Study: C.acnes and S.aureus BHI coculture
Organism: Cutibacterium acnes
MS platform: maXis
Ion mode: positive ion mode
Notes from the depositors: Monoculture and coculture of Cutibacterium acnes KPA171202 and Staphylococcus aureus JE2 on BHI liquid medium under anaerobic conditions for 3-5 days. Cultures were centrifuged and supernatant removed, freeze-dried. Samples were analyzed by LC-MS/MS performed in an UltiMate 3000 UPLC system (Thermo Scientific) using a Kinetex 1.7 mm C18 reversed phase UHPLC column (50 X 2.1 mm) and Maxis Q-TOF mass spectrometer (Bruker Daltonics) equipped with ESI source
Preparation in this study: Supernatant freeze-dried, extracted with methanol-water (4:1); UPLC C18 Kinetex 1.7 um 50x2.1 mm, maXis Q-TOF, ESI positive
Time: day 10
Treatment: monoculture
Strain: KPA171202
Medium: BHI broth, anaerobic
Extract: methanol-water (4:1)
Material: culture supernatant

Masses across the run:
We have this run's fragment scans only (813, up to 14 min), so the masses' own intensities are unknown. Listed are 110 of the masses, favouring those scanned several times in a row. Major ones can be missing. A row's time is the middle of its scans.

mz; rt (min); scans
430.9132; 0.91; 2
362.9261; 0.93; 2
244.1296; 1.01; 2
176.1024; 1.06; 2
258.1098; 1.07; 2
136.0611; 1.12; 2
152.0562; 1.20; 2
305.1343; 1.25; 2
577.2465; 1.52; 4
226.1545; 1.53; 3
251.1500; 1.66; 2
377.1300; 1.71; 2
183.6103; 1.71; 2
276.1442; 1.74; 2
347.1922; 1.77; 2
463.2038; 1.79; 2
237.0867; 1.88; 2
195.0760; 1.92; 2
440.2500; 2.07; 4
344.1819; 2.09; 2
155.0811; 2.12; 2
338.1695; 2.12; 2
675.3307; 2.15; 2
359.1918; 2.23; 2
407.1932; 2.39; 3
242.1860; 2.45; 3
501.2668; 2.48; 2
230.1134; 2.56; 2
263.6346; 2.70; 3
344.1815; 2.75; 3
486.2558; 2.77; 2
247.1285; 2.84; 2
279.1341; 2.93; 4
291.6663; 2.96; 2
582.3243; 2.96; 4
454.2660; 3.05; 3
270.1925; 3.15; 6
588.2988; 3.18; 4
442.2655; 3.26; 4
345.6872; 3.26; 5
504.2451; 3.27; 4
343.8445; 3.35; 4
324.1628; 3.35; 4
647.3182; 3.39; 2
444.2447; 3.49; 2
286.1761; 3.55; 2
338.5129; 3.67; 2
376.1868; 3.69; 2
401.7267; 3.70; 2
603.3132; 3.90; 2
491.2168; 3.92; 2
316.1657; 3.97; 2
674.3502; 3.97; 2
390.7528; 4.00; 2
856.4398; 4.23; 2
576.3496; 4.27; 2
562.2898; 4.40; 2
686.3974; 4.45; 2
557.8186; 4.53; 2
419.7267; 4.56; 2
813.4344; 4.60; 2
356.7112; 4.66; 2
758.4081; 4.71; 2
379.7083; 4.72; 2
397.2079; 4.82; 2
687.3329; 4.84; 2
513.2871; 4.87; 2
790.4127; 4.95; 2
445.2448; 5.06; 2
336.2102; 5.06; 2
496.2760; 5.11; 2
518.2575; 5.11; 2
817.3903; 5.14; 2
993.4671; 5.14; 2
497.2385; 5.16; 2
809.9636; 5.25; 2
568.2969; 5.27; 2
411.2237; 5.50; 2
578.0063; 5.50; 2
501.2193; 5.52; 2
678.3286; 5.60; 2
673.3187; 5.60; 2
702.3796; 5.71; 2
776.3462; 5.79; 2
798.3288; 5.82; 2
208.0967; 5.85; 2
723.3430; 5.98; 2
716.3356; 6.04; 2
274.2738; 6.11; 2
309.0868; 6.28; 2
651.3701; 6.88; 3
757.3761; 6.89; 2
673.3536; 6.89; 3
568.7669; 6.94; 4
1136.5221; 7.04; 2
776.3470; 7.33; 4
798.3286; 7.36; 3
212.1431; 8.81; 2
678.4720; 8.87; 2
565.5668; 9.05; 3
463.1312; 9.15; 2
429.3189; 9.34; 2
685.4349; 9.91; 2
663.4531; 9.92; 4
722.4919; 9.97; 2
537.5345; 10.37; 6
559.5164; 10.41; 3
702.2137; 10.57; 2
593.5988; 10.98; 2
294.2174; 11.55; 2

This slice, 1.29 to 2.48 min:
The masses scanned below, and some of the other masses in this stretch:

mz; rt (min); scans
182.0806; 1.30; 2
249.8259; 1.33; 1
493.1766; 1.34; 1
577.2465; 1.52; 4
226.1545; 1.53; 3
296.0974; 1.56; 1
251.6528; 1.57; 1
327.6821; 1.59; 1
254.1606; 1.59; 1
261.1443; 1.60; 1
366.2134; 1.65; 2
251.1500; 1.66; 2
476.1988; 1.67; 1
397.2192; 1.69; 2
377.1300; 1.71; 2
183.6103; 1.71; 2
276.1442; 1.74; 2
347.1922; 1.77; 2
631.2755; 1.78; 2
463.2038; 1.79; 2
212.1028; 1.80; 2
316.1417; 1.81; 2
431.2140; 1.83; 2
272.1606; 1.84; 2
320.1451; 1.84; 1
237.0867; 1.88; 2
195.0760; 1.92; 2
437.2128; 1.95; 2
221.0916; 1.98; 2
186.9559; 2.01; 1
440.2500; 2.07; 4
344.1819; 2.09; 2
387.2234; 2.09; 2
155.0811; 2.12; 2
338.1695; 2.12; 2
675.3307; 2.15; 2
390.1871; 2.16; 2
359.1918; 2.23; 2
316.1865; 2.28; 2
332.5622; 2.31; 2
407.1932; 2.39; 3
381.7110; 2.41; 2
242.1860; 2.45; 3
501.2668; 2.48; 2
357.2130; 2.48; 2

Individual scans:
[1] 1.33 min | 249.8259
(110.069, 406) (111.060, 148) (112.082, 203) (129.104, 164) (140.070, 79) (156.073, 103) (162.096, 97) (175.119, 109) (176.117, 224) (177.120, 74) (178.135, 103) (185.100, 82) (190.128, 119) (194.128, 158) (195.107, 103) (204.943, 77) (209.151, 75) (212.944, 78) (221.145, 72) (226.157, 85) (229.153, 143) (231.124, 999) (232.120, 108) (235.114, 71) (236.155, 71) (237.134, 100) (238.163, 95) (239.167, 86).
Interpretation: No annotation.

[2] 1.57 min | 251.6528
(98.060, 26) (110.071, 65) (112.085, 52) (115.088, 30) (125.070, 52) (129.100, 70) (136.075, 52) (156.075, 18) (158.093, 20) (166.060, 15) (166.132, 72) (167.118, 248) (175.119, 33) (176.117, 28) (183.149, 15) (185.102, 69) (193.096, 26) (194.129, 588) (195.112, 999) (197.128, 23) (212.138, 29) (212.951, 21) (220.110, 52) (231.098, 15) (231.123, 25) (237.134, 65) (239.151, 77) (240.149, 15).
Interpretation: No confident match or formula.

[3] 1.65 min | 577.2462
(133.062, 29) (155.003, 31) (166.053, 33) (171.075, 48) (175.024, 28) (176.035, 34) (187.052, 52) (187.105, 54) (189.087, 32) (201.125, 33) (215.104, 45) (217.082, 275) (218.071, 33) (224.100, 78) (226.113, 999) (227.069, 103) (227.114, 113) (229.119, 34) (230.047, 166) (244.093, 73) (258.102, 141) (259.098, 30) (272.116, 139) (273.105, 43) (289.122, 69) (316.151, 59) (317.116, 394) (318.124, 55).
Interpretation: Ion C22H37N6O12+, likely [M+H]+ of C22H36N6O12; structure open. This scan alone may not settle the call.
Peaks: 226.113 C5H16N5O5+; 227.069 C14H11O3+; 318.124 C7H20N5O9+

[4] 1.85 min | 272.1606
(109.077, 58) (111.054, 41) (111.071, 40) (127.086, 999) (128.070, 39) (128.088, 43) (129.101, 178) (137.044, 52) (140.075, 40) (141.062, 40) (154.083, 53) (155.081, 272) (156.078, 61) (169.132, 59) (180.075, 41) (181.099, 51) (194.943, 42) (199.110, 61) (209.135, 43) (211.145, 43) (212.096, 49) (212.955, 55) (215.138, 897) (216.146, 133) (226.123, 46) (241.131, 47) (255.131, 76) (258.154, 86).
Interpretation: Tentatively Gly-Pro-Val, CC(C)C(NC(=O)C1CCCN1C(=O)CN)C(=O)O or a related isomer (C12H21N3O4, [M+H]+).
Peaks: 111.054 C5H7N2O+; 127.086 C6H11N2O+; 129.101 C6H13N2O+; 155.081 C7H11N2O2+; 169.132 C9H17N2O+; 215.138 C10H19N2O3+ loss of C2H3NO

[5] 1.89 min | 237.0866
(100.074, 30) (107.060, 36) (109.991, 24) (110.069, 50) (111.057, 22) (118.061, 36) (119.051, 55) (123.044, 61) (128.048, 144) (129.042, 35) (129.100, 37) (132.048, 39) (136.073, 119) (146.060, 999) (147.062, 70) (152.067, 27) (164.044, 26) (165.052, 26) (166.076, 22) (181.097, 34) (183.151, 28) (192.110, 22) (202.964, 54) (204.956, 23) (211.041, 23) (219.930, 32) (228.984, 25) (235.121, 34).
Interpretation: Ion C11H13N2O4+, likely [M+H]+ of C11H12N2O4; structure open. This scan alone may not settle the call.
Peaks: 123.044 C7H7O2+; 128.048 C9H6N+; 146.060 C9H8NO+ loss of C2H5NO3

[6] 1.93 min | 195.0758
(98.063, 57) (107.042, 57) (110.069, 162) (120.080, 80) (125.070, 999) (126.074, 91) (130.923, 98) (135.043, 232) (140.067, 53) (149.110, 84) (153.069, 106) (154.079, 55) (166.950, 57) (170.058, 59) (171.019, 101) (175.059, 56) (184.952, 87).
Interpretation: Ion C9H11N2O3+, likely [M+H]+ of C9H10N2O3; structure open.
Peaks: 120.080 C8H10N+ loss of CHNO3; 125.070 C6H9N2O+ loss of C3H2O2; 135.043 C8H7O2+ loss of CH4N2O

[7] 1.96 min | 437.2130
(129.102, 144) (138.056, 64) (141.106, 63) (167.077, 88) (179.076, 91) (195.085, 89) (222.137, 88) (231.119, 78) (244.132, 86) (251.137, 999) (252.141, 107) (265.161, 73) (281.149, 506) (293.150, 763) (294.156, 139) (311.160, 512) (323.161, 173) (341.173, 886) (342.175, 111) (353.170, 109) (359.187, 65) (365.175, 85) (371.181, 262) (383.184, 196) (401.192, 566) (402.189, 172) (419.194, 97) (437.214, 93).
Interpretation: Neutral losses: 2 H2O to 401.192. Fragments with one fitting formula: 129.102 C6H13N2O+.

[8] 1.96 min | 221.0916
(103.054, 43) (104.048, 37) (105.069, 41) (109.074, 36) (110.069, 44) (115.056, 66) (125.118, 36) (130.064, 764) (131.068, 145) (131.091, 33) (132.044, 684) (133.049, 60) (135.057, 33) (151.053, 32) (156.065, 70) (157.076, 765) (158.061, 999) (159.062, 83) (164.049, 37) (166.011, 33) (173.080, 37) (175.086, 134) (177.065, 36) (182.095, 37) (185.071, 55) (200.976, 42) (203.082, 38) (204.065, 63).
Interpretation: Ion C11H13N2O3+, likely [M+H]+ of C11H12N2O3; structure open. Likely class: Indoles and derivatives.
Possible structures for C11H12N2O3 [M+H]+ (probability): Oxindolylalanine, NC(CC1C(=O)Nc2ccccc21)C(=O)O 0.39; 2-amino-3-(3-hydroxyindol-3-yl)propanoic acid, NC(CC1(O)C=Nc2ccccc21)C(=O)O 0.05; 2-(3-amino-2-oxo-3,4-dihydro-1H-quinolin-4-yl)acetic acid, NC1C(=O)Nc2ccccc2C1CC(=O)O 0.04; NC1CC2(O)C(O)c3ccccc3N2C1=O (in silico) 0.03; not listed 0.49
Peaks: 103.054 C8H7+; 105.069 C8H9+; 130.064 C9H8N+ loss of C2H5NO3; 132.044 C8H6NO+ loss of C3H7NO2; 156.065 C7H10NO3+ loss of C4H3N; 157.076 C10H9N2+ loss of CH2O2 + H2O; 175.086 C10H11N2O+ loss of CH2O2; 185.071 C11H9N2O+ loss of 2 H2O; 204.065 C11H10NO3+ loss of NH3

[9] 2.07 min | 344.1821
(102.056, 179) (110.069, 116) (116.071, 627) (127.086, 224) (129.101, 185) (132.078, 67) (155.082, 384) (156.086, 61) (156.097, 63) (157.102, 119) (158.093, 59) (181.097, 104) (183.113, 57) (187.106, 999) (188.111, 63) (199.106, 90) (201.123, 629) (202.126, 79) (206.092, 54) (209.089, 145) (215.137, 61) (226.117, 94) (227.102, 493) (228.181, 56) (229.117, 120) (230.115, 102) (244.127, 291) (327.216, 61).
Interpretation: Tentative composition C15H26N3O6+.
Peaks: 127.086 C6H11N2O+; 181.097 C9H13N2O2+; 183.113 C9H15N2O2+; 187.106 C8H15N2O3+; 199.106 C9H15N2O3+; 201.123 C9H17N2O3+; 226.117 C10H16N3O3+; 227.102 C10H15N2O4+; 229.117 C10H17N2O4+

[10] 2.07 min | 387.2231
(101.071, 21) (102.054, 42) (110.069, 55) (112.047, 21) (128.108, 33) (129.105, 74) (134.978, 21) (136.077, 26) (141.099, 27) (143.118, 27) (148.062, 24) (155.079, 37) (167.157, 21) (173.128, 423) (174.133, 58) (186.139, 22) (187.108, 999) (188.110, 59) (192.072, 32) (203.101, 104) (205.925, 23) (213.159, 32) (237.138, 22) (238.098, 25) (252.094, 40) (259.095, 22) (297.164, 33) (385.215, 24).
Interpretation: Composition C17H31N4O6+; not identified further. This scan alone may not settle the call.

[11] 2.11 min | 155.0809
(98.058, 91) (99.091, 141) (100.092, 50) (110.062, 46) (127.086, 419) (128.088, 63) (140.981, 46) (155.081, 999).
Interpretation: Tentatively Cyclo-prolylglycine, O=C1NCC(=O)N2CCCC12 or a related isomer (C7H10N2O2, [M+H]+). This scan alone may not settle the call.
Peaks: 99.091 C5H11N2+ loss of C2O2; 127.086 C6H11N2O+ loss of CO; 155.081 C7H11N2O2+ (precursor)

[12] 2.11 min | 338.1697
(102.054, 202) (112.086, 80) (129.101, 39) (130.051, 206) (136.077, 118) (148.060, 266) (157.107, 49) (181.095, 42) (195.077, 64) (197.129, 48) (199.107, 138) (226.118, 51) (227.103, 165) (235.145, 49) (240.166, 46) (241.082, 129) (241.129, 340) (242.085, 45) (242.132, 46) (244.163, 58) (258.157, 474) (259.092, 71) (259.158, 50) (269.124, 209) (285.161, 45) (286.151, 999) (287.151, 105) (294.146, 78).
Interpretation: Fragments with one fitting formula: 112.086 C5H10N3+, 102.054 C4H8NO2+.

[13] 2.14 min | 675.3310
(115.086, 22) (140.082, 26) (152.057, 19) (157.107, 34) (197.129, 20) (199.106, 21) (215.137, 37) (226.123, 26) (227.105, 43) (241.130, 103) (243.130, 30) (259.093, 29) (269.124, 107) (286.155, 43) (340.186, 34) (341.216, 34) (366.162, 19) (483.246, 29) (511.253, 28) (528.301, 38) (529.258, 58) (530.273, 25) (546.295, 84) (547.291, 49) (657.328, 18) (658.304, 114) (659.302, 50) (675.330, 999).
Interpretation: Ion C27H47N8O12+, likely [M+H]+ of C27H46N8O12; structure open.
Possible structures for C27H46N8O12 [M+H]+ (probability): CC(C)CC(NC(=O)C(CCC(=O)O)NC(=O)C(N)CCCN=C(N)N)C(=O)NC(CCC(=O)O)C(=O)NC(CCC(=O)O)C(=O)O 0.16; CCC(C)C(NC(=O)C(CCC(=O)O)NC(=O)C(N)CCCNC(=N)N)C(=O)NC(CCC(=O)O)C(=O)NC(CCC(=O)O)C(=O)O (in silico) 0.05; not listed 0.79
Peaks: 115.086 C5H11N2O+; 140.082 C6H10N3O+; 152.057 C5H6N5O+; 157.107 C6H13N4O+; 199.106 C9H15N2O3+; 226.123 C15H16NO+; 227.105 C15H15O2+; 259.093 C11H11N6O2+; 529.258 C22H37N6O9+; 547.291 C19H43N6O12+; 658.304 C27H44N7O12+ loss of NH3; 675.330 C27H47N8O12+ (precursor)

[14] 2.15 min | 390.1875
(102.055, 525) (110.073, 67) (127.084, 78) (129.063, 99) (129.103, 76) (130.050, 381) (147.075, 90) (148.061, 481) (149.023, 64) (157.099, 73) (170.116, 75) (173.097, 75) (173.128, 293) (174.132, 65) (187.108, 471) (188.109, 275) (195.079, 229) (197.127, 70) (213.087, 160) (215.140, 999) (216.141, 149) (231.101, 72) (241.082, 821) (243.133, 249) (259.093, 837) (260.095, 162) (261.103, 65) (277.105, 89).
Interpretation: Ion C16H28N3O8+, likely [M+H]+ of C16H27N3O8; structure open. Likely class: Polypeptides.
Possible structures for C16H27N3O8 [M+H]+ (probability): Ile-Glu-Glu, CCC(C)C(N)C(=O)NC(CCC(=O)O)C(=O)NC(CCC(=O)O)C(=O)O 0.08; Leu-Glu-Glu, CC(C)CC(N)C(=O)NC(CCC(=O)O)C(=O)NC(CCC(=O)O)C(=O)O 0.08; not listed 0.84
Peaks: 102.055 C4H8NO2+; 130.050 C5H8NO3+; 148.061 C5H10NO4+; 149.023 C8H5O3+; 170.116 C9H16NO2+; 173.128 C8H17N2O2+; 187.108 C8H15N2O3+; 195.079 C14H11O+; 197.127 C10H17N2O2+; 231.101 C14H15O3+; 241.082 C10H13N2O5+; 243.133 C11H19N2O4+; 259.093 C13H13N3O3+•; 277.105 C15H17O5+

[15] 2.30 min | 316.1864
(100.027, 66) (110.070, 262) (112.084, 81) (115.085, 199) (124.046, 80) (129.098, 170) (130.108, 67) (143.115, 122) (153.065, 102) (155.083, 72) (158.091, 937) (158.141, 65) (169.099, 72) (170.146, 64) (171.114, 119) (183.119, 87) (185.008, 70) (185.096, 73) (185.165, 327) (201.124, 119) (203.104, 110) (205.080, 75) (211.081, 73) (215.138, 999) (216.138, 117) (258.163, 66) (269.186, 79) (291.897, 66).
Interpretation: Tentative composition C14H26N3O5+.
Peaks: 110.070 C5H8N3+; 115.085 C5H11N2O+; 153.065 C7H9N2O2+; 158.091 C6H12N3O2+; 185.096 C13H13O+; 185.165 C10H21N2O+; 201.124 C12H15N3+•; 203.104 C11H13N3O+•; 215.138 C10H19N2O3+

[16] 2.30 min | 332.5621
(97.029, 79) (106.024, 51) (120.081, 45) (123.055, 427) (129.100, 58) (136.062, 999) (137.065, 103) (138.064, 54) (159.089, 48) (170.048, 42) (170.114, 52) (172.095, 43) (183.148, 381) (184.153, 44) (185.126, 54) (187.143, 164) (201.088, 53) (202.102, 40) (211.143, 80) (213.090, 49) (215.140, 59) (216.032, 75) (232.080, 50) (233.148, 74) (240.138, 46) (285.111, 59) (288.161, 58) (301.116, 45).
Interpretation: Fragments with one fitting formula: 123.055 C6H7N2O+, 97.029 C5H5O2+.

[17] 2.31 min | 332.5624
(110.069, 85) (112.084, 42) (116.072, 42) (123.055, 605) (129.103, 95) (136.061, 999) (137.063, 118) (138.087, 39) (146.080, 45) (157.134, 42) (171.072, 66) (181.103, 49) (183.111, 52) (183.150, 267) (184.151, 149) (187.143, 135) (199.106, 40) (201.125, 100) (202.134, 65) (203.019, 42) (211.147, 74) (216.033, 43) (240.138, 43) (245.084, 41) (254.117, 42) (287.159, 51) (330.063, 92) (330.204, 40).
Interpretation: Fragments with one fitting formula: 123.055 C6H7N2O+.

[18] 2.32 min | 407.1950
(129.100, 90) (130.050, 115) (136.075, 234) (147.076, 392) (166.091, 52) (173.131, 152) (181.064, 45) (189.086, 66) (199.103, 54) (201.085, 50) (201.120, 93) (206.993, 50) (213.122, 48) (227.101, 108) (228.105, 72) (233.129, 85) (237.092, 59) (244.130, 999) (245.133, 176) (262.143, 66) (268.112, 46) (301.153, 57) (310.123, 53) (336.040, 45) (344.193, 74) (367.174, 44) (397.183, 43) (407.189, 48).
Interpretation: Fragments with one fitting formula: 147.076 C5H11N2O3+, 136.075 C8H10NO+, 130.050 C5H8NO3+. Commonly read as 136.075 (tyrosine immonium), though other structures fit.

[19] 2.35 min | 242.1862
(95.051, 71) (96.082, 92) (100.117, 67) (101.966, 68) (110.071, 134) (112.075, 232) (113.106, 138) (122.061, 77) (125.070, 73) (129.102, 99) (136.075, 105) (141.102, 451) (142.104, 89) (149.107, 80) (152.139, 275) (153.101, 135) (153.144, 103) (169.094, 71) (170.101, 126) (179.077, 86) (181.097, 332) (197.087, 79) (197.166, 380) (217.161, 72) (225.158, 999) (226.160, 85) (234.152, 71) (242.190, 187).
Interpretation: Neutral losses: NH3 to 225.158. Fragments with one fitting formula: 141.102 C7H13N2O+, 129.102 C6H13N2O+, 125.070 C6H9N2O+, 113.106 C6H13N2+.

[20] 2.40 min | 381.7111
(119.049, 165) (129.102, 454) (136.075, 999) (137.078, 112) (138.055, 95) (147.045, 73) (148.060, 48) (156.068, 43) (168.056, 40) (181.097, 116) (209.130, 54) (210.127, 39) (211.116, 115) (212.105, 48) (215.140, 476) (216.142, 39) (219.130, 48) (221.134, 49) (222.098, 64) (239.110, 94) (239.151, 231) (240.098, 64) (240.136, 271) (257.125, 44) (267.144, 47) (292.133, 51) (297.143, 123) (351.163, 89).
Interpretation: Fragments with one fitting formula: 138.055 C7H8NO2+, 136.075 C8H10NO+, 129.102 C6H13N2O+. Commonly read as 136.075 (tyrosine immonium), though other structures fit.

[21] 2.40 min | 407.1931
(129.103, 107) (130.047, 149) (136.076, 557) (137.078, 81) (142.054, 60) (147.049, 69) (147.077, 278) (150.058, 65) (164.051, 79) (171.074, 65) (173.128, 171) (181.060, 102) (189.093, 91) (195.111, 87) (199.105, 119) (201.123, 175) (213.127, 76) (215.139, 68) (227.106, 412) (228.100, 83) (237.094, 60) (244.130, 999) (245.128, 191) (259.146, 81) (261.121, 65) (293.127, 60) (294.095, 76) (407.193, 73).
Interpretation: Fragments with one fitting formula: 173.128 C8H17N2O2+.

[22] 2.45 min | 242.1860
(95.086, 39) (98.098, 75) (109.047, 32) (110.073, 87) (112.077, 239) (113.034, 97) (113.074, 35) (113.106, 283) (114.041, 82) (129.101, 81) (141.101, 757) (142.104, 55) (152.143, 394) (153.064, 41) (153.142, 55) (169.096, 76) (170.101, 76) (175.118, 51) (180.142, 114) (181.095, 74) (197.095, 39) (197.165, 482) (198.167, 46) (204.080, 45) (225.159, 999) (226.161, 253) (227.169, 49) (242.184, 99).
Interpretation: Neutral losses: NH3 to 225.159. Fragments with one fitting formula: 152.143 C10H18N+, 113.034 C4H5N2O2+.

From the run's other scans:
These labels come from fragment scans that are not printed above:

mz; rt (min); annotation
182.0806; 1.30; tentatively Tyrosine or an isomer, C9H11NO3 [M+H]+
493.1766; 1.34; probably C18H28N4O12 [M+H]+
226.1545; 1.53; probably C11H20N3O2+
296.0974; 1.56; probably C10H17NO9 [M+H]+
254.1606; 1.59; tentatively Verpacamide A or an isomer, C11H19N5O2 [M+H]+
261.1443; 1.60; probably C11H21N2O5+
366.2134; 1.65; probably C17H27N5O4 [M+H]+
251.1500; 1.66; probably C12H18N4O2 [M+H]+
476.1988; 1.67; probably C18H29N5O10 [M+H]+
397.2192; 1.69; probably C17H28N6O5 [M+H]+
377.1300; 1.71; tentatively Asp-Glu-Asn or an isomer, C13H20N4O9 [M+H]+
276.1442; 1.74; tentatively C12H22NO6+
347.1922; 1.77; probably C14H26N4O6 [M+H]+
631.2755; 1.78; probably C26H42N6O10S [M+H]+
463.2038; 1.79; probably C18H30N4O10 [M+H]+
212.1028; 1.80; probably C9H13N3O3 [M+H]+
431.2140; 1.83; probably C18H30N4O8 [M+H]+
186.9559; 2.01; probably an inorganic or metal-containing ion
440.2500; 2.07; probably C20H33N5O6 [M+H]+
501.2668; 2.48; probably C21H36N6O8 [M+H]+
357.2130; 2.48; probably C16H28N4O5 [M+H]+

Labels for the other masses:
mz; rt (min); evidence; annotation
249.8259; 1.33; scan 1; no label
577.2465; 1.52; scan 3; probably C22H36N6O12 [M+H]+
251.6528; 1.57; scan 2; no label
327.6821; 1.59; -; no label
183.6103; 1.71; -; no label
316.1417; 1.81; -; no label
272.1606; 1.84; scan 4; tentatively Gly-Pro-Val or an isomer, C12H21N3O4 [M+H]+
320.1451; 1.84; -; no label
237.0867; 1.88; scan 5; probably C11H12N2O4 [M+H]+
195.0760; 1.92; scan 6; probably C9H10N2O3 [M+H]+
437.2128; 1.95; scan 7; no label
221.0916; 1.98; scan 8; probably C11H12N2O3 [M+H]+
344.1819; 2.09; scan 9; tentatively C15H26N3O6+
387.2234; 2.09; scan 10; probably C17H31N4O6+
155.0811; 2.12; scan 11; tentatively Cyclo-prolylglycine or an isomer, C7H10N2O2 [M+H]+
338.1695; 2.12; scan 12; no label
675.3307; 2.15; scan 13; probably C27H46N8O12 [M+H]+
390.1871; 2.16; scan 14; probably C16H27N3O8 [M+H]+
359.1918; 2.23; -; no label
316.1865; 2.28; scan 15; tentatively C14H26N3O5+
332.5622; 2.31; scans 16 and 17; no label
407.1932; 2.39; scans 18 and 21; no label
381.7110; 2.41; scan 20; no label
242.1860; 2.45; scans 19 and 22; no label